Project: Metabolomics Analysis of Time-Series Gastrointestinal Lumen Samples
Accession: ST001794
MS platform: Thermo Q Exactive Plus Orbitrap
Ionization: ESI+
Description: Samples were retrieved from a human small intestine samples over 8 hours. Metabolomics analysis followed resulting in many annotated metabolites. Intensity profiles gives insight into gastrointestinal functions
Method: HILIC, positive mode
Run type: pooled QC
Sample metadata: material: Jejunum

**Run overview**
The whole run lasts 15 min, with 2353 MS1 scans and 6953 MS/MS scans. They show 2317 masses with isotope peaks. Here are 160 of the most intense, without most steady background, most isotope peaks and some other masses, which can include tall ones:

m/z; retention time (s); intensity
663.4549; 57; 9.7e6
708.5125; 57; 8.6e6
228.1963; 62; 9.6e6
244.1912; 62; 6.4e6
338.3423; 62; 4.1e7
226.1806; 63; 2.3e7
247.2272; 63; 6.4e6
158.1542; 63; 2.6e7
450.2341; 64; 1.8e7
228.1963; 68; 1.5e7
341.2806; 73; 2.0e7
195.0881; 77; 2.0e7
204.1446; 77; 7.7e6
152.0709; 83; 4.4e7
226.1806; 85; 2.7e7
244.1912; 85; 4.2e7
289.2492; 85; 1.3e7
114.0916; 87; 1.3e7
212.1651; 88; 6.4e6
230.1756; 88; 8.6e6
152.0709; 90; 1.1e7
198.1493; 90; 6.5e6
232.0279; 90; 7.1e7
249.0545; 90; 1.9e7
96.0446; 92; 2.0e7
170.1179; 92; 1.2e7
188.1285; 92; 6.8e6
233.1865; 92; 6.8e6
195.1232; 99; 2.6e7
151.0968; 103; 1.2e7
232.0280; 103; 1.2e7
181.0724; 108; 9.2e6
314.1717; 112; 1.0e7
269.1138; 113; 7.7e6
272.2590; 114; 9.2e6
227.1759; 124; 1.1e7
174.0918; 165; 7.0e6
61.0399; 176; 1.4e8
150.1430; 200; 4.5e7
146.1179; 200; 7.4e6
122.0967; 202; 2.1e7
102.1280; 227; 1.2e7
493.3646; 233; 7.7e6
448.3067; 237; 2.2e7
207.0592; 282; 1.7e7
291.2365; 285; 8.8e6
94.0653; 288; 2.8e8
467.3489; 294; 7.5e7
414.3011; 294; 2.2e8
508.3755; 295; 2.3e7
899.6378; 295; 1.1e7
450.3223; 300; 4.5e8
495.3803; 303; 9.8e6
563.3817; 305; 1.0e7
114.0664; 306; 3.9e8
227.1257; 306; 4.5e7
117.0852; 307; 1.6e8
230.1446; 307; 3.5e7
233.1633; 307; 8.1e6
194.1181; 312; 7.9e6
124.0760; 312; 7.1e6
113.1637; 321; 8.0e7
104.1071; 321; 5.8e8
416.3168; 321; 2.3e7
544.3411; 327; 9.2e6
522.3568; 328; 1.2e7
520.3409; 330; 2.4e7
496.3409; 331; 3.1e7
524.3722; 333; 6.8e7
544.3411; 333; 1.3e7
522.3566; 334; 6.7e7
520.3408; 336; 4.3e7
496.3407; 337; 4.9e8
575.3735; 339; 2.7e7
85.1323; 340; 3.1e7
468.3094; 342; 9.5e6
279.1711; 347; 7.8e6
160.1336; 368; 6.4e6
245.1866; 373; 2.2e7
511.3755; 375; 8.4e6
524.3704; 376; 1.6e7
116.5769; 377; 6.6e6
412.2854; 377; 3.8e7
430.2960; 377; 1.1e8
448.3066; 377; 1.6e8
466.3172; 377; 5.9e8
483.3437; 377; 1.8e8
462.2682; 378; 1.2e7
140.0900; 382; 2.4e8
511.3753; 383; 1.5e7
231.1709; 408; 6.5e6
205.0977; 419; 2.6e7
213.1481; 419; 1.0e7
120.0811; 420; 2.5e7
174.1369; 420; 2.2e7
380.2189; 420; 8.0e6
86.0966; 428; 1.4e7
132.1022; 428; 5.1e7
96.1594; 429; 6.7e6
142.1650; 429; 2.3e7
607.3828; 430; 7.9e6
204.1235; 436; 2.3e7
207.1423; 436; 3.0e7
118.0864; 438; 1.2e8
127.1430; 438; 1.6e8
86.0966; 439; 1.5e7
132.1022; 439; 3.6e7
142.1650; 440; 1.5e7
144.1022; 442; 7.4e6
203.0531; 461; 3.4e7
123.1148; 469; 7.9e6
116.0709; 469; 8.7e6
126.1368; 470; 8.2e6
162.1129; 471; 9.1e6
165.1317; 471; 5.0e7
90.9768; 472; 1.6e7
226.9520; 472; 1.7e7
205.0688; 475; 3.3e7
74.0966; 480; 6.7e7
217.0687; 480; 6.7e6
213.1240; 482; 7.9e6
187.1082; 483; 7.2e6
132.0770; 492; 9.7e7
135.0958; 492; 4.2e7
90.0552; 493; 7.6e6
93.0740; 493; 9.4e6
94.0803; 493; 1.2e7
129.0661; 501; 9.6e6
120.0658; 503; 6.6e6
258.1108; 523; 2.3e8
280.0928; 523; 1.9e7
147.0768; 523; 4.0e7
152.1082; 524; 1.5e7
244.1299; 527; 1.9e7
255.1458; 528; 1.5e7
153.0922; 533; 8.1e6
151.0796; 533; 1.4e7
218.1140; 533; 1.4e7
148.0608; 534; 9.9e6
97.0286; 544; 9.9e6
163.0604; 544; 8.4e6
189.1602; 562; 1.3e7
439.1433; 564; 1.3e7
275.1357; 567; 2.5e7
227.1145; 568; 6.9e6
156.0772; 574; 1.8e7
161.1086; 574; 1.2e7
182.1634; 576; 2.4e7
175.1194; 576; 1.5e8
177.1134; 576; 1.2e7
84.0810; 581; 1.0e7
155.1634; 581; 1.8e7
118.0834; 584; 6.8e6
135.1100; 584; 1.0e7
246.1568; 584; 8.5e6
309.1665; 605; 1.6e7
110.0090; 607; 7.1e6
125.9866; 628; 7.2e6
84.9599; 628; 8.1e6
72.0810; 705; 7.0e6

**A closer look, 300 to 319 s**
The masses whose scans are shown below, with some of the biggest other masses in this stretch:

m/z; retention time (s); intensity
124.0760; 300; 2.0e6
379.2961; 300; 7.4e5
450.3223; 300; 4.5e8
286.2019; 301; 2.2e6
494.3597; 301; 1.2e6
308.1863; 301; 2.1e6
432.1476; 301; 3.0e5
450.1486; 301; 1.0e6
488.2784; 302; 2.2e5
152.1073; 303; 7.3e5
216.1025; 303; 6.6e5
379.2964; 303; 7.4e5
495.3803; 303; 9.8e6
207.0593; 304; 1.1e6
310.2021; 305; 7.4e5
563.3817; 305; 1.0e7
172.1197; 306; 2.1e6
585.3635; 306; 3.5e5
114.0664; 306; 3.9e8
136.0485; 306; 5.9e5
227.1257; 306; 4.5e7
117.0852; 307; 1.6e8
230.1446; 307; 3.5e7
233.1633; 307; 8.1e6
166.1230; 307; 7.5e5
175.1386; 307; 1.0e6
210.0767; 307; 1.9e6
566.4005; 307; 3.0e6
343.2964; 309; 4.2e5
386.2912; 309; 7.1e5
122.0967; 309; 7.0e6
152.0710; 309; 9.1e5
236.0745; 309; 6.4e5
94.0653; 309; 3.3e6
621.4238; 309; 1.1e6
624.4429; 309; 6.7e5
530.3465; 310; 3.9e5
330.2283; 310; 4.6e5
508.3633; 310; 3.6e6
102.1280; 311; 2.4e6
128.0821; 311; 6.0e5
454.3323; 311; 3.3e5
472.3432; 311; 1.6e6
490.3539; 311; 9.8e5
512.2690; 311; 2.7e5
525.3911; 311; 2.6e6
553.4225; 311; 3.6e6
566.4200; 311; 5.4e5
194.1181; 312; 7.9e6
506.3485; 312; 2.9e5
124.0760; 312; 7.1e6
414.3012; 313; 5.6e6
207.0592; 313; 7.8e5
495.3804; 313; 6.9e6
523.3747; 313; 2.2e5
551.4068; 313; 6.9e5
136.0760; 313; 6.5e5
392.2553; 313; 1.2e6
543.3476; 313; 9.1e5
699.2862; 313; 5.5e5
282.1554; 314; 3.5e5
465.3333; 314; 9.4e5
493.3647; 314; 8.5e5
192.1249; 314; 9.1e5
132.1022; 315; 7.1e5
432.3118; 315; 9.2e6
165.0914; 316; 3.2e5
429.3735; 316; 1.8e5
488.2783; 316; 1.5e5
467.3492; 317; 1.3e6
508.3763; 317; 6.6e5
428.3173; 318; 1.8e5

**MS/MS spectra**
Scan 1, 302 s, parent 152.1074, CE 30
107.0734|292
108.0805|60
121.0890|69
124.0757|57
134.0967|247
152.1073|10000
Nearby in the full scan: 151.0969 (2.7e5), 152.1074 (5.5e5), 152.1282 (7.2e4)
C9H14NO+; most likely C9H13NO as [M+H]+. No structure assigned. Confidence 0.93.
Fragment ions:
m/z 107.0734 C7H9N+•
m/z 108.0805 C7H10N+
m/z 121.0890 C8H11N+•
m/z 124.0757 C7H10NO+
m/z 134.0967 C9H12N+
m/z 152.1073 C9H14NO+ (precursor)

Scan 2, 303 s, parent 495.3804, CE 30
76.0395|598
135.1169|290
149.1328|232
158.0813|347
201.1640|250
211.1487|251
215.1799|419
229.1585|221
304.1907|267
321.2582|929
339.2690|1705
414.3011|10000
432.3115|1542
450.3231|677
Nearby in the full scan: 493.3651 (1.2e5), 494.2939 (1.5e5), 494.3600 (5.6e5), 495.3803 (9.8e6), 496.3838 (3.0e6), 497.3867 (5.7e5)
C28H51N2O5+; most likely C28H47NO5 as [M+NH4]+. No structure assigned. Confidence 0.73. Class: Steroids and steroid derivatives.
Fragment ions:
m/z 76.0395 C2H6NO2+
m/z 215.1799 C16H23+
m/z 414.3011 C26H40NO3+
m/z 432.3115 C26H42NO4+
m/z 450.3231 C26H44NO5+
Possible structures for C28H47NO5 [M+NH4]+ (probability):
CCOC(=O)CNC(=O)CCC(C)C1CCC2C3CCC4CC(O)CCC4(C)C3CC(O)C12C, p=0.06
CCOC(=O)CNC(=O)CCC(C)C1CCC2C3C(O)CC4CC(O)CCC4(C)C3CCC12C, p=0.06
CCOC1CCC2(C)C(C1)CC(O)C1C2CCC2(C)C(C(C)CCC(=O)NCC(=O)O)CCC12 (in silico), p=0.03
none of these, p=0.85

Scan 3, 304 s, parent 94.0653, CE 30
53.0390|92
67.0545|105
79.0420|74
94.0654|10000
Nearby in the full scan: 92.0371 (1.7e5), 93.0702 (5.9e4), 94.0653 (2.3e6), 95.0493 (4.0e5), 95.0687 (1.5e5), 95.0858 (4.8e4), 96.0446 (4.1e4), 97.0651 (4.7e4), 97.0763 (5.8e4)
Ion formula C6H8N+; adduct and structure open. Confidence 1.00. Class: Pyridines and derivatives.
Fragment ions:
m/z 53.0390 C4H5+
m/z 67.0545 C5H7+
m/z 79.0420 C5H5N+•
m/z 94.0654 C6H8N+ (precursor)

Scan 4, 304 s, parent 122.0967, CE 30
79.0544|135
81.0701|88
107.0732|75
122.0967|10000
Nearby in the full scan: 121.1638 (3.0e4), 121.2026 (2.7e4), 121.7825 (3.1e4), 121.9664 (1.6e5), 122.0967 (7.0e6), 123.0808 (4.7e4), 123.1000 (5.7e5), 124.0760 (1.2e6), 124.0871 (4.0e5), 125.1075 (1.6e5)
Ion formula C8H12N+; adduct and structure open. Confidence 1.00.
Fragment ions:
m/z 79.0544 C6H7+
m/z 81.0701 C6H9+
m/z 107.0732 C7H9N+•
m/z 122.0967 C8H12N+ (precursor)

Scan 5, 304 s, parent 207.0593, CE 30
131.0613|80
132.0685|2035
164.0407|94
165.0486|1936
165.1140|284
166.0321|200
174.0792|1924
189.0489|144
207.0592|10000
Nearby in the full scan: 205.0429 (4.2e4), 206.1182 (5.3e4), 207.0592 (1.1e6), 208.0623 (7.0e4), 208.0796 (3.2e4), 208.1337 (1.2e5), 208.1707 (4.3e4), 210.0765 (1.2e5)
C10H11N2OS+; most likely C10H10N2OS as [M+H]+. No structure assigned. Confidence 0.99. Class: Indoles and derivatives.
Fragment ions:
m/z 132.0685 C8H8N2+•
m/z 165.0486 C8H9N2S+
m/z 166.0321 C8H8NOS+
m/z 174.0792 C10H10N2O+•
m/z 189.0489 C10H9N2S+
m/z 207.0592 C10H11N2OS+ (precursor)

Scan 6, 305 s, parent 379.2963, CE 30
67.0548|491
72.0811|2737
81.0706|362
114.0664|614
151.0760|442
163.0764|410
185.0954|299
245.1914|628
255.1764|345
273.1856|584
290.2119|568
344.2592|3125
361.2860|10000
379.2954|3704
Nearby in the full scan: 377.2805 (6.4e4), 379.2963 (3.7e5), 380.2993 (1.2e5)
Ion formula C22H39N2O3+; adduct and structure open. Confidence 1.00.
Fragment ions:
m/z 67.0548 C5H7+
m/z 72.0811 C4H10N+
m/z 151.0760 C9H11O2+
m/z 163.0764 C10H11O2+
m/z 245.1914 C17H25O+
m/z 290.2119 C18H28NO2+
m/z 344.2592 C22H34NO2+
m/z 361.2860 C22H37N2O2+
m/z 379.2954 C22H39N2O3+ (precursor)

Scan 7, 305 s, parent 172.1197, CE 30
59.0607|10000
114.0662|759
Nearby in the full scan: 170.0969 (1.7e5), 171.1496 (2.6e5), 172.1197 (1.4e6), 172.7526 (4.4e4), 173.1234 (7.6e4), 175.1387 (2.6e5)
Ion formula C6H14N5O+; adduct and structure open. Confidence 0.98.
Fragment ions:
m/z 59.0607 C2H7N2+
m/z 114.0662 C4H8N3O+

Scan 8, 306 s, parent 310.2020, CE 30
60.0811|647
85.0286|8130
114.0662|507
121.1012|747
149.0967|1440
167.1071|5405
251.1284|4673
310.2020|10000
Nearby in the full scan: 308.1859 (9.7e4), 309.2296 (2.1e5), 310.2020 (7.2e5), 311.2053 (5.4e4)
[M+H]+ of CAR 10:3, C17H27NO4 (rule-based lipid annotation).
Fragment ions:
m/z 60.0811 C3H10N+
m/z 85.0286 C4H5O2+
m/z 121.1012 C9H13+
m/z 149.0967 C10H13O+
m/z 167.1071 C10H15O2+
m/z 251.1284 C14H19O4+
m/z 310.2020 C17H28NO4+ (precursor)

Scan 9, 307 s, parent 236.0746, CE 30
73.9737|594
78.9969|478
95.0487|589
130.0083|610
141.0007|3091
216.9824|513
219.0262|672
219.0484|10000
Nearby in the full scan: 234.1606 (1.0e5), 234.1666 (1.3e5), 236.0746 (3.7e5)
[M+NH4]+ of C12H10O2S: Diphenylsulfone, O=S(=O)(c1ccccc1)c1ccccc1. Confidence 0.94. Class: Benzene and substituted derivatives.
Fragment ions:
m/z 95.0487 C6H7O+
m/z 141.0007 C6H5O2S+ (*S(=O)(=O)c1ccccc1)
m/z 219.0484 C12H11O2S+
Possible structures for C12H10O2S [M+NH4]+ (probability):
Diphenylsulfone, O=S(=O)(c1ccccc1)c1ccccc1, p=0.94
none of these, p=0.06

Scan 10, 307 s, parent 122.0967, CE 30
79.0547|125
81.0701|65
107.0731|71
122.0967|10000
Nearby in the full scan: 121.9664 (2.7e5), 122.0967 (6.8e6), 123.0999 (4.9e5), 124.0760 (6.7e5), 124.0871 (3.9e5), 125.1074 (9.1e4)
Ion formula C8H12N+; adduct and structure open. Confidence 1.00.
Fragment ions:
m/z 79.0547 C6H7+
m/z 81.0701 C6H9+
m/z 107.0731 C7H9N+•
m/z 122.0967 C8H12N+ (precursor)

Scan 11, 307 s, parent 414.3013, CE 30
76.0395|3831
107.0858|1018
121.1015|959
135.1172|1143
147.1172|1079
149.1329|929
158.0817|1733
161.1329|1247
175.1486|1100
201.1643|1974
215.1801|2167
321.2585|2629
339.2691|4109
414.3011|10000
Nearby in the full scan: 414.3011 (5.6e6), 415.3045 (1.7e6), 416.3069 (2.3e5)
Ion formula C26H40NO3+; adduct and structure open. Confidence 1.00. Class: Steroids and steroid derivatives. May be an in-source fragment.
Fragment ions:
m/z 76.0395 C2H6NO2+
m/z 107.0858 C8H11+
m/z 121.1015 C9H13+
m/z 135.1172 C10H15+
m/z 147.1172 C11H15+
m/z 149.1329 C11H17+
m/z 158.0817 C7H12NO3+
m/z 161.1329 C12H17+
m/z 175.1486 C13H19+
m/z 201.1643 C15H21+
m/z 215.1801 C16H23+
m/z 321.2585 C24H33+
m/z 339.2691 C24H35O+
m/z 414.3011 C26H40NO3+ (precursor)

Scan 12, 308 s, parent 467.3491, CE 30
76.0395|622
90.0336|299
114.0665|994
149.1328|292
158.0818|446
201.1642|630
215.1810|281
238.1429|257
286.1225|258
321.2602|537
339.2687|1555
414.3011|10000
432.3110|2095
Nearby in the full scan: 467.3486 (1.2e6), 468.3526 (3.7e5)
C26H47N2O5+; most likely C26H43NO5 as [M+NH4]+. No structure assigned. Confidence 0.97. Class: Steroids and steroid derivatives.
Fragment ions:
m/z 76.0395 C2H6NO2+
m/z 158.0818 C7H12NO3+
m/z 201.1642 C15H21+
m/z 339.2687 C24H35O+
m/z 414.3011 C26H40NO3+
m/z 432.3110 C26H42NO4+
Possible structures for C26H43NO5 [M+NH4]+ (probability):
Glycohyodeoxycholic acid, CC(CCC(=O)NCC(=O)O)C1CCC2C3CC(O)C4CC(O)CCC4(C)C3CCC12C, p=0.10
Glycoursodeoxycholic acid, CC(CCC(=O)NCC(=O)O)C1CCC2C3C(O)CC4CC(O)CCC4(C)C3CCC12C, p=0.09
glycodeoxycholic acid, CC(CCC(=O)NCC(=O)O)C1CCC2C3CCC4CC(O)CCC4(C)C3CC(O)C12C, p=0.07
none of these, p=0.74

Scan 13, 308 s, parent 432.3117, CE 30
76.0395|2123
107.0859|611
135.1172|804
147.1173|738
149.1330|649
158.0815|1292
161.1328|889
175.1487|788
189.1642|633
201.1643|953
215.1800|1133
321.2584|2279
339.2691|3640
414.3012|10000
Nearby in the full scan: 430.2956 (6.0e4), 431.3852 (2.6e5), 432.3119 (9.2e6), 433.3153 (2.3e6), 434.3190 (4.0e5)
Ion formula C26H42NO4+; adduct and structure open. Confidence 1.00. Class: Steroids and steroid derivatives.
Fragment ions:
m/z 76.0395 C2H6NO2+
m/z 107.0859 C8H11+
m/z 135.1172 C10H15+
m/z 147.1173 C11H15+
m/z 149.1330 C11H17+
m/z 158.0815 C7H12NO3+
m/z 161.1328 C12H17+
m/z 175.1487 C13H19+
m/z 189.1642 C14H21+
m/z 201.1643 C15H21+
m/z 215.1800 C16H23+
m/z 321.2584 C24H33+
m/z 339.2691 C24H35O+
m/z 414.3012 C26H40NO3+

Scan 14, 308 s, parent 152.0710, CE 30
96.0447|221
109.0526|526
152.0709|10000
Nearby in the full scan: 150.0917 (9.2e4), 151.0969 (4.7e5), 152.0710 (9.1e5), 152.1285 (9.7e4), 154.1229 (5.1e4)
Ion formula C8H10NO2+; adduct and structure open. Confidence 1.00.
Fragment ions:
m/z 96.0447 C5H6NO+
m/z 109.0526 C6H7NO+•
m/z 152.0709 C8H10NO2+ (precursor)
Possible structures (probability):
1-(3-hydroxypyridin-1-ium-1-yl)propan-2-one, CC(=O)C[n+]1cccc(O)c1 as [M]+, p=0.16
1-(2-oxopropyl)pyridin-4-one, CC(=O)Cn1ccc(=O)cc1 as [M+H]+, p=0.08
Acetaminophen, CC(=O)Nc1ccc(O)cc1 as [M+H]+, p=0.04
none of these, p=0.72

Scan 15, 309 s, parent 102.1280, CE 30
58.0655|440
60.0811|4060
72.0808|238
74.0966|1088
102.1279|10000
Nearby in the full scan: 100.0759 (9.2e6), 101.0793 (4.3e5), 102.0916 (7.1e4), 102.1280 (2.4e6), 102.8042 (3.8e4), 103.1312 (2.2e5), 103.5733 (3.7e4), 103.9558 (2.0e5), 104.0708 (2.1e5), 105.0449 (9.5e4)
Ion formula C6H16N+; adduct and structure open. Confidence 1.00. Class: Organonitrogen compounds.
Fragment ions:
m/z 58.0655 C3H8N+
m/z 60.0811 C3H10N+
m/z 72.0808 C4H10N+
m/z 74.0966 C4H12N+
m/z 102.1279 C6H16N+ (precursor)

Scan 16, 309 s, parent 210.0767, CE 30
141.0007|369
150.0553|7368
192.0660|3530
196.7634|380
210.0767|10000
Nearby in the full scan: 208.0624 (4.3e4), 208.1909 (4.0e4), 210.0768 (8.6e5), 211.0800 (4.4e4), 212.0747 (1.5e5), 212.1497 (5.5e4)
Ion formula probably C10H12NO4+. Confidence 0.64.
Fragment ions:
m/z 150.0553 C8H8NO2+
m/z 192.0660 C10H10NO3+
m/z 210.0767 C10H12NO4+ (precursor)

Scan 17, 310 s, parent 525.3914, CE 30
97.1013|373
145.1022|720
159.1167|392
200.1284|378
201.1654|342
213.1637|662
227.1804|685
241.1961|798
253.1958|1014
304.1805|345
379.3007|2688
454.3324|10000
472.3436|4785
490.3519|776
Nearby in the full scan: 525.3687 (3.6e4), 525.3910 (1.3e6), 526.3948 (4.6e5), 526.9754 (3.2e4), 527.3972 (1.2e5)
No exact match. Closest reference: trihydroxycholestanoic acid, CC(CCCC(C)C1CCC2C3C(O)CC4CC(O)CCC4(C)C3CC(O)C12C)C(=O)O ([M+NH4]+ 468.3684), shifted by +57.0215 (+C2H3NO). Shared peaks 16, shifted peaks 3. So [M+NH4]+ of C29H49NO6. The link is tentative.
Fragment ions:
m/z 97.1013 C7H13+
m/z 145.1022 C11H13+
m/z 159.1167 C12H15+
m/z 213.1637 C16H21+
m/z 227.1804 C17H23+
m/z 241.1961 C18H25+
m/z 253.1958 C19H25+
m/z 379.3007 C27H39O+
m/z 454.3324 C29H44NO3+
m/z 472.3436 C29H46NO4+

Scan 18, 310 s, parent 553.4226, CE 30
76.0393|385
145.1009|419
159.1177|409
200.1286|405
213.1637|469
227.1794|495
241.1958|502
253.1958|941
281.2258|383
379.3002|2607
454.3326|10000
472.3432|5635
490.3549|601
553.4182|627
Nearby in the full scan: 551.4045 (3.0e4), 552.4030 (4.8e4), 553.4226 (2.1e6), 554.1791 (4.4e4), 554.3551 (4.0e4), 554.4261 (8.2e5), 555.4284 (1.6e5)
C31H57N2O6+; most likely C31H53NO6 as [M+NH4]+. No structure assigned. Confidence 0.96. Class: Steroids and steroid derivatives.
Fragment ions:
m/z 145.1009 C11H13+
m/z 159.1177 C12H15+
m/z 200.1286 C10H18NO3+
m/z 213.1637 C16H21+
m/z 227.1794 C17H23+
m/z 241.1958 C18H25+
m/z 253.1958 C19H25+
m/z 454.3326 C29H44NO3+
m/z 472.3432 C29H46NO4+
m/z 490.3549 C29H48NO5+
m/z 553.4182 C31H57N2O6+ (precursor)

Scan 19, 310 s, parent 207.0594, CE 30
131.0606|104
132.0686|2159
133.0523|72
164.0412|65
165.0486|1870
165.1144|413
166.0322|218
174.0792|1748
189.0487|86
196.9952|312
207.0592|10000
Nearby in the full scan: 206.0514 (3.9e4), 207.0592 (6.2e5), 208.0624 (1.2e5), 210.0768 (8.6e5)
C10H11N2OS+; most likely C10H10N2OS as [M+H]+. No structure assigned. Confidence 0.99. Class: Indoles and derivatives.
Fragment ions:
m/z 131.0606 C8H7N2+
m/z 132.0686 C8H8N2+•
m/z 165.0486 C8H9N2S+
m/z 166.0322 C8H8NOS+
m/z 174.0792 C10H10N2O+•
m/z 207.0592 C10H11N2OS+ (precursor)

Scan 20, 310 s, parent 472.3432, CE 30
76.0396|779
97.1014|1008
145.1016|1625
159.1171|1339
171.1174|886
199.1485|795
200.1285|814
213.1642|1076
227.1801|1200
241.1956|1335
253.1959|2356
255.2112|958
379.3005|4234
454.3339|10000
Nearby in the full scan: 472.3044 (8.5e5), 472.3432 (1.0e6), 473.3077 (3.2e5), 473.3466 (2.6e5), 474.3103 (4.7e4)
Comes out with scan 17, and the two masses fit one molecule, C29H49NO6, as [M+NH4]+ there and [M+H-2H2O]+ here. So this ion is probably C29H46NO4+.
Fragment ions:
m/z 76.0396 C2H6NO2+
m/z 145.1016 C11H13+
m/z 159.1171 C12H15+
m/z 171.1174 C13H15+
m/z 199.1485 C15H19+
m/z 200.1285 C10H18NO3+
m/z 213.1642 C16H21+
m/z 227.1801 C17H23+
m/z 241.1956 C18H25+
m/z 253.1959 C19H25+
m/z 255.2112 C19H27+
m/z 379.3005 C27H39O+
m/z 454.3339 C29H44NO3+

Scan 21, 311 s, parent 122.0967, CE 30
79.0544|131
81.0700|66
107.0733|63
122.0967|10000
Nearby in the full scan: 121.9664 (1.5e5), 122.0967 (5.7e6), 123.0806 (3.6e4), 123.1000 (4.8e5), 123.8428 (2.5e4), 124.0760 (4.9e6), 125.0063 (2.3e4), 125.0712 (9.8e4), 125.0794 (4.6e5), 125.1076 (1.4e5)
Ion formula C8H12N+; adduct and structure open. Confidence 1.00.
Fragment ions:
m/z 79.0544 C6H7+
m/z 81.0700 C6H9+
m/z 107.0733 C7H9N+•
m/z 122.0967 C8H12N+ (precursor)

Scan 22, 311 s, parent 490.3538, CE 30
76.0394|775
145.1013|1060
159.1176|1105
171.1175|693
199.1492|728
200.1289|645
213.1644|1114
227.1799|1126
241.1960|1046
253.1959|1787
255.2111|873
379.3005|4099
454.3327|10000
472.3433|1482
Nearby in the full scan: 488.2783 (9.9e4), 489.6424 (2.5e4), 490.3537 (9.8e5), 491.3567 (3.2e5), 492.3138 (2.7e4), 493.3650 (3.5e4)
Elutes with scan 17, and together they fit one molecule, C29H49NO6, as [M+NH4]+ there and [M+H-H2O]+ here. That would make the ion C29H48NO5+.
Fragment ions:
m/z 76.0394 C2H6NO2+
m/z 145.1013 C11H13+
m/z 159.1176 C12H15+
m/z 171.1175 C13H15+
m/z 199.1492 C15H19+
m/z 200.1289 C10H18NO3+
m/z 213.1644 C16H21+
m/z 227.1799 C17H23+
m/z 241.1960 C18H25+
m/z 253.1959 C19H25+
m/z 255.2111 C19H27+
m/z 379.3005 C27H39O+
m/z 454.3327 C29H44NO3+
m/z 472.3433 C29H46NO4+

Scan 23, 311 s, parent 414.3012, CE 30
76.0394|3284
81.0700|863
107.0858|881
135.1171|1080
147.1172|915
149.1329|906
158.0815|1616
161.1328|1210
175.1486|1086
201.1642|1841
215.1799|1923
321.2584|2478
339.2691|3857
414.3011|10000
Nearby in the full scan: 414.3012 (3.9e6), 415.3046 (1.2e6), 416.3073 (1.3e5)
Ion formula C26H40NO3+; adduct and structure open. Confidence 1.00. Class: Steroids and steroid derivatives. May be an in-source fragment.
Fragment ions:
m/z 76.0394 C2H6NO2+
m/z 81.0700 C6H9+
m/z 107.0858 C8H11+
m/z 135.1171 C10H15+
m/z 147.1172 C11H15+
m/z 149.1329 C11H17+
m/z 158.0815 C7H12NO3+
m/z 161.1328 C12H17+
m/z 175.1486 C13H19+
m/z 201.1642 C15H21+
m/z 215.1799 C16H23+
m/z 321.2584 C24H33+
m/z 339.2691 C24H35O+
m/z 414.3011 C26H40NO3+ (precursor)

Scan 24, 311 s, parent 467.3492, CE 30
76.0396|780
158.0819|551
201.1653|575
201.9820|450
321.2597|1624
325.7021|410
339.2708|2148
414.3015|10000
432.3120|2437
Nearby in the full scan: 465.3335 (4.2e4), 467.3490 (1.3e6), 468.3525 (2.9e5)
C26H47N2O5+; most likely C26H43NO5 as [M+NH4]+. No structure assigned. Confidence 0.98. Class: Steroids and steroid derivatives.
Fragment ions:
m/z 76.0396 C2H6NO2+
m/z 158.0819 C7H12NO3+
m/z 414.3015 C26H40NO3+
m/z 432.3120 C26H42NO4+
Possible structures for C26H43NO5 [M+NH4]+ (probability):
Glycohyodeoxycholic acid, CC(CCC(=O)NCC(=O)O)C1CCC2C3CC(O)C4CC(O)CCC4(C)C3CCC12C, p=0.10
Glycoursodeoxycholic acid, CC(CCC(=O)NCC(=O)O)C1CCC2C3C(O)CC4CC(O)CCC4(C)C3CCC12C, p=0.09
glycodeoxycholic acid, CC(CCC(=O)NCC(=O)O)C1CCC2C3CCC4CC(O)CCC4(C)C3CC(O)C12C, p=0.07
none of these, p=0.74

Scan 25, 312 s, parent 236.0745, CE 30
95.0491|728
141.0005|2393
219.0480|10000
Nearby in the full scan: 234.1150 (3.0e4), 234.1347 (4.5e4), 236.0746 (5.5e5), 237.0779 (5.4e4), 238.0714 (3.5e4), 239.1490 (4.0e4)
[M+NH4]+ of C12H10O2S: Diphenylsulfone, O=S(=O)(c1ccccc1)c1ccccc1. Confidence 0.95. Class: Benzene and substituted derivatives.
Fragment ions:
m/z 95.0491 C6H7O+
m/z 141.0005 C6H5O2S+ (*S(=O)(=O)c1ccccc1)
m/z 219.0480 C12H11O2S+
Possible structures for C12H10O2S [M+NH4]+ (probability):
Diphenylsulfone, O=S(=O)(c1ccccc1)c1ccccc1, p=0.95
none of these, p=0.05

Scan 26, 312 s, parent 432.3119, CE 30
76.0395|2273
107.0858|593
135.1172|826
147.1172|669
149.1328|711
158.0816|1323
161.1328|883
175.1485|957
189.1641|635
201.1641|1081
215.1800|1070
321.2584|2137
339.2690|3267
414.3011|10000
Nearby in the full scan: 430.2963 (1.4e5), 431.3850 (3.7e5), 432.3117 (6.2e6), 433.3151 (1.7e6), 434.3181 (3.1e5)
Ion formula C26H42NO4+; adduct and structure open. Confidence 1.00. Class: Steroids and steroid derivatives.
Fragment ions:
m/z 76.0395 C2H6NO2+
m/z 107.0858 C8H11+
m/z 135.1172 C10H15+
m/z 147.1172 C11H15+
m/z 149.1328 C11H17+
m/z 158.0816 C7H12NO3+
m/z 161.1328 C12H17+
m/z 175.1485 C13H19+
m/z 189.1641 C14H21+
m/z 201.1641 C15H21+
m/z 215.1800 C16H23+
m/z 321.2584 C24H33+
m/z 339.2690 C24H35O+
m/z 414.3011 C26H40NO3+

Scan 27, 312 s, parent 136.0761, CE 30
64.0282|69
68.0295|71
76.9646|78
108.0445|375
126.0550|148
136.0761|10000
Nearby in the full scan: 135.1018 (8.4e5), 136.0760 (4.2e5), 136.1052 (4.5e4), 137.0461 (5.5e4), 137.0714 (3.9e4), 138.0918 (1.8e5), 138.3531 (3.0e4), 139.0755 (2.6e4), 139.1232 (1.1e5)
Ion formula C8H10NO+; adduct and structure open. May be an in-source fragment. Confidence 0.98.
Fragment ions:
m/z 108.0445 C6H6NO+
m/z 136.0761 C8H10NO+ (precursor)

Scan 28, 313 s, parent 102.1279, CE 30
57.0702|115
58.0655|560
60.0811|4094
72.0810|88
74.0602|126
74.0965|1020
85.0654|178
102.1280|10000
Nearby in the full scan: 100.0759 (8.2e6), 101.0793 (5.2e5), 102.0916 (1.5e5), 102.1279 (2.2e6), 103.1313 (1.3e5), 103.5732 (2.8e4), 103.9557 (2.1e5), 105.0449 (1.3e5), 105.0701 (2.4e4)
Ion formula C6H16N+; adduct and structure open. Confidence 1.00. Class: Organonitrogen compounds.
Fragment ions:
m/z 58.0655 C3H8N+
m/z 60.0811 C3H10N+
m/z 74.0965 C4H12N+
m/z 102.1280 C6H16N+ (precursor)

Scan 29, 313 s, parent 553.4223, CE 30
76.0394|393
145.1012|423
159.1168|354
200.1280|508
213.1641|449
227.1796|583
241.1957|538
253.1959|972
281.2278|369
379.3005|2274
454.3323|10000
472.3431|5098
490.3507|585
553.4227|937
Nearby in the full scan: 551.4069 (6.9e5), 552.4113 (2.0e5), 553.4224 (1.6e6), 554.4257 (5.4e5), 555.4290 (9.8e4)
C31H57N2O6+; most likely C31H53NO6 as [M+NH4]+. No structure assigned. Confidence 0.96. Class: Steroids and steroid derivatives.
Fragment ions:
m/z 145.1012 C11H13+
m/z 200.1280 C10H18NO3+
m/z 213.1641 C16H21+
m/z 227.1796 C17H23+
m/z 241.1957 C18H25+
m/z 253.1959 C19H25+
m/z 454.3323 C29H44NO3+
m/z 472.3431 C29H46NO4+
m/z 553.4227 C31H57N2O6+ (precursor)

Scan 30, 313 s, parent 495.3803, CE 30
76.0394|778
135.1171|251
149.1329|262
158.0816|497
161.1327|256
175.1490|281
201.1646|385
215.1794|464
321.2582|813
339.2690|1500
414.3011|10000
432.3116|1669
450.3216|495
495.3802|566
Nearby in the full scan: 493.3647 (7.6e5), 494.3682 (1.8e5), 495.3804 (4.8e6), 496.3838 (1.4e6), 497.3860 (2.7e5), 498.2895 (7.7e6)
C28H51N2O5+; most likely C28H47NO5 as [M+NH4]+. No structure assigned. Confidence 0.74. Class: Steroids and steroid derivatives.
Fragment ions:
m/z 76.0394 C2H6NO2+
m/z 158.0816 C7H12NO3+
m/z 215.1794 C16H23+
m/z 414.3011 C26H40NO3+
m/z 432.3116 C26H42NO4+
m/z 450.3216 C26H44NO5+
m/z 495.3802 C28H51N2O5+ (precursor)
Possible structures for C28H47NO5 [M+NH4]+ (probability):
CCOC(=O)CNC(=O)CCC(C)C1CCC2C3CCC4CC(O)CCC4(C)C3CC(O)C12C, p=0.06
CCOC(=O)CNC(=O)CCC(C)C1CCC2C3C(O)CC4CC(O)CCC4(C)C3CCC12C, p=0.06
CCOC1CCC2(C)C(C1)CC(O)C1C2CCC2(C)C(C(C)CCC(=O)NCC(=O)O)CCC12 (in silico), p=0.03
none of these, p=0.85

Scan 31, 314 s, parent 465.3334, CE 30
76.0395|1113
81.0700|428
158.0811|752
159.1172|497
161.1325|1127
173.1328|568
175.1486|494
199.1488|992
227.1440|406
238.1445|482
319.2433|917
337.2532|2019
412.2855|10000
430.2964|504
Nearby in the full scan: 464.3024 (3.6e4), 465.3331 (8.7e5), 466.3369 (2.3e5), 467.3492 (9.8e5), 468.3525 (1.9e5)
Ion formula C26H45N2O5+; adduct and structure open. Confidence 0.99. Class: Steroids and steroid derivatives.
Fragment ions:
m/z 76.0395 C2H6NO2+
m/z 81.0700 C6H9+
m/z 158.0811 C7H12NO3+
m/z 159.1172 C12H15+
m/z 161.1325 C12H17+
m/z 173.1328 C13H17+
m/z 175.1486 C13H19+
m/z 199.1488 C15H19+
m/z 227.1440 C16H19O+
m/z 238.1445 C13H20NO3+
m/z 319.2433 C24H31+
m/z 337.2532 C24H33O+
m/z 412.2855 C26H38NO3+
m/z 430.2964 C26H40NO4+
Possible structures for C26H41NO5 [M+NH4]+ (probability):
CC(CCC(=O)NCC(=O)O)C1CCC2C3C(O)C=C4CC(O)CCC4(C)C3CCC12C, p=0.37
none of these, p=0.63

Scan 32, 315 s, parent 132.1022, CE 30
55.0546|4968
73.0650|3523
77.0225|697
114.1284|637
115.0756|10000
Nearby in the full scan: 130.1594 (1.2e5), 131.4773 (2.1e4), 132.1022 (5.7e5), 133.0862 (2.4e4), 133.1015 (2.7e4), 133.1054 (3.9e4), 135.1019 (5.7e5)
Ion formula C6H14NO2+; adduct and structure open. Confidence 0.99.
Fragment ions:
m/z 55.0546 C4H7+
m/z 73.0650 C4H9O+
m/z 115.0756 C6H11O2+

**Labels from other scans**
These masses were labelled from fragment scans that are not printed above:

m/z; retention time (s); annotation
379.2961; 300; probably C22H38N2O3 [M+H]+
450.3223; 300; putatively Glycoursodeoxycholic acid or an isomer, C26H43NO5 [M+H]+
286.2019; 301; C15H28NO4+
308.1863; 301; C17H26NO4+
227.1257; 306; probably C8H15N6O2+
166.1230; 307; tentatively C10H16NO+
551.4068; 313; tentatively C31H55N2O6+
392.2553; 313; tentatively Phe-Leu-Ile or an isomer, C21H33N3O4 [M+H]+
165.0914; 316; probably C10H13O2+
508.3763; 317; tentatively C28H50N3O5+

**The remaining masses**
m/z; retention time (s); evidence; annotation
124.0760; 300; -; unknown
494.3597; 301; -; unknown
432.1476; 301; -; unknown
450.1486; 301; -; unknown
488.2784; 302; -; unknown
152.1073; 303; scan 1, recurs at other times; probably C9H13NO [M+H]+ (perhaps background, or a peak's tail)
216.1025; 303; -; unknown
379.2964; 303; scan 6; C22H39N2O3+
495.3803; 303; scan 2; probably C28H47NO5 [M+NH4]+
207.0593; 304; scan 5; probably C10H10N2OS [M+H]+
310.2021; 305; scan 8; CAR 10:3, C17H27NO4 [M+H]+
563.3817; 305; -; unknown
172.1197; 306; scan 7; C6H14N5O+
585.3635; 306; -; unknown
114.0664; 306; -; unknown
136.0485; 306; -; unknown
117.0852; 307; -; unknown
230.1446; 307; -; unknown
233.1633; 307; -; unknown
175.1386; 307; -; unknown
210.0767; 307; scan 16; tentatively C10H12NO4+
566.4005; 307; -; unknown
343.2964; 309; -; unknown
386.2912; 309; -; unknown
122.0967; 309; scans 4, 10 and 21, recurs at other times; C8H12N+ (perhaps background, or a peak's tail)
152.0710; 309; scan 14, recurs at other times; C8H10NO2+ (perhaps background, or a peak's tail)
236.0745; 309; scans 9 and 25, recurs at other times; Diphenylsulfone, C12H10O2S [M+NH4]+, usually a lab contaminant (perhaps background, or a peak's tail)
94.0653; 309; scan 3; C6H8N+
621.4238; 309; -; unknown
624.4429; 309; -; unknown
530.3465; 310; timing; probably [M+Na]+ of the molecule that gives 525.3911 (C29H49NO6)
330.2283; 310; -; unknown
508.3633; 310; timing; probably [M+H]+ of the molecule that gives 525.3911 (C29H49NO6)
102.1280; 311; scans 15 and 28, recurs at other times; C6H16N+ (perhaps background, or a peak's tail)
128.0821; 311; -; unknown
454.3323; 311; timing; probably an in-source fragment of the molecule that gives 553.4225 (C31H53NO6)
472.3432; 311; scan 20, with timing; C29H46NO4+, probably an in-source fragment of the molecule that gives 553.4225 (C31H53NO6)
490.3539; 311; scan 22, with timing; probably [M+H-H2O]+ of the molecule that gives 525.3911 (C29H49NO6)
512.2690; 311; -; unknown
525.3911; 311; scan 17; probably C29H49NO6 [M+NH4]+
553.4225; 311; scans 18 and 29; probably C31H53NO6 [M+NH4]+
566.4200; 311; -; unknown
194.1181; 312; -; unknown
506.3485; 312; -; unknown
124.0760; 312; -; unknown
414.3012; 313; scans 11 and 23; C26H40NO3+
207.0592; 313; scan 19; probably C10H10N2OS [M+H]+
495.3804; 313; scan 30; probably C28H47NO5 [M+NH4]+
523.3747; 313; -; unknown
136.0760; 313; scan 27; C8H10NO+
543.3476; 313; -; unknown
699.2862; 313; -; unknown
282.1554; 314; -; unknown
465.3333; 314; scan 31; C26H45N2O5+
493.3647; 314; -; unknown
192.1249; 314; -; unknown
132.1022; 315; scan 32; C6H14NO2+
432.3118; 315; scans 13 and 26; C26H42NO4+
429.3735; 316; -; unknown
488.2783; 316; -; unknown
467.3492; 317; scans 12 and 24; probably C26H43NO5 [M+NH4]+
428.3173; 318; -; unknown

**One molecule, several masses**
- At 311 s, 3 masses probably come from one molecule, C31H53NO6: 553.4225 [M+NH4]+, 454.3323 fragment and 472.3432 fragment.
- At 311 s, 4 masses probably come from one molecule, C29H49NO6: 525.3911 [M+NH4]+, 508.3633 [M+H]+, 530.3465 [M+Na]+ and 490.3539 [M+H-H2O]+.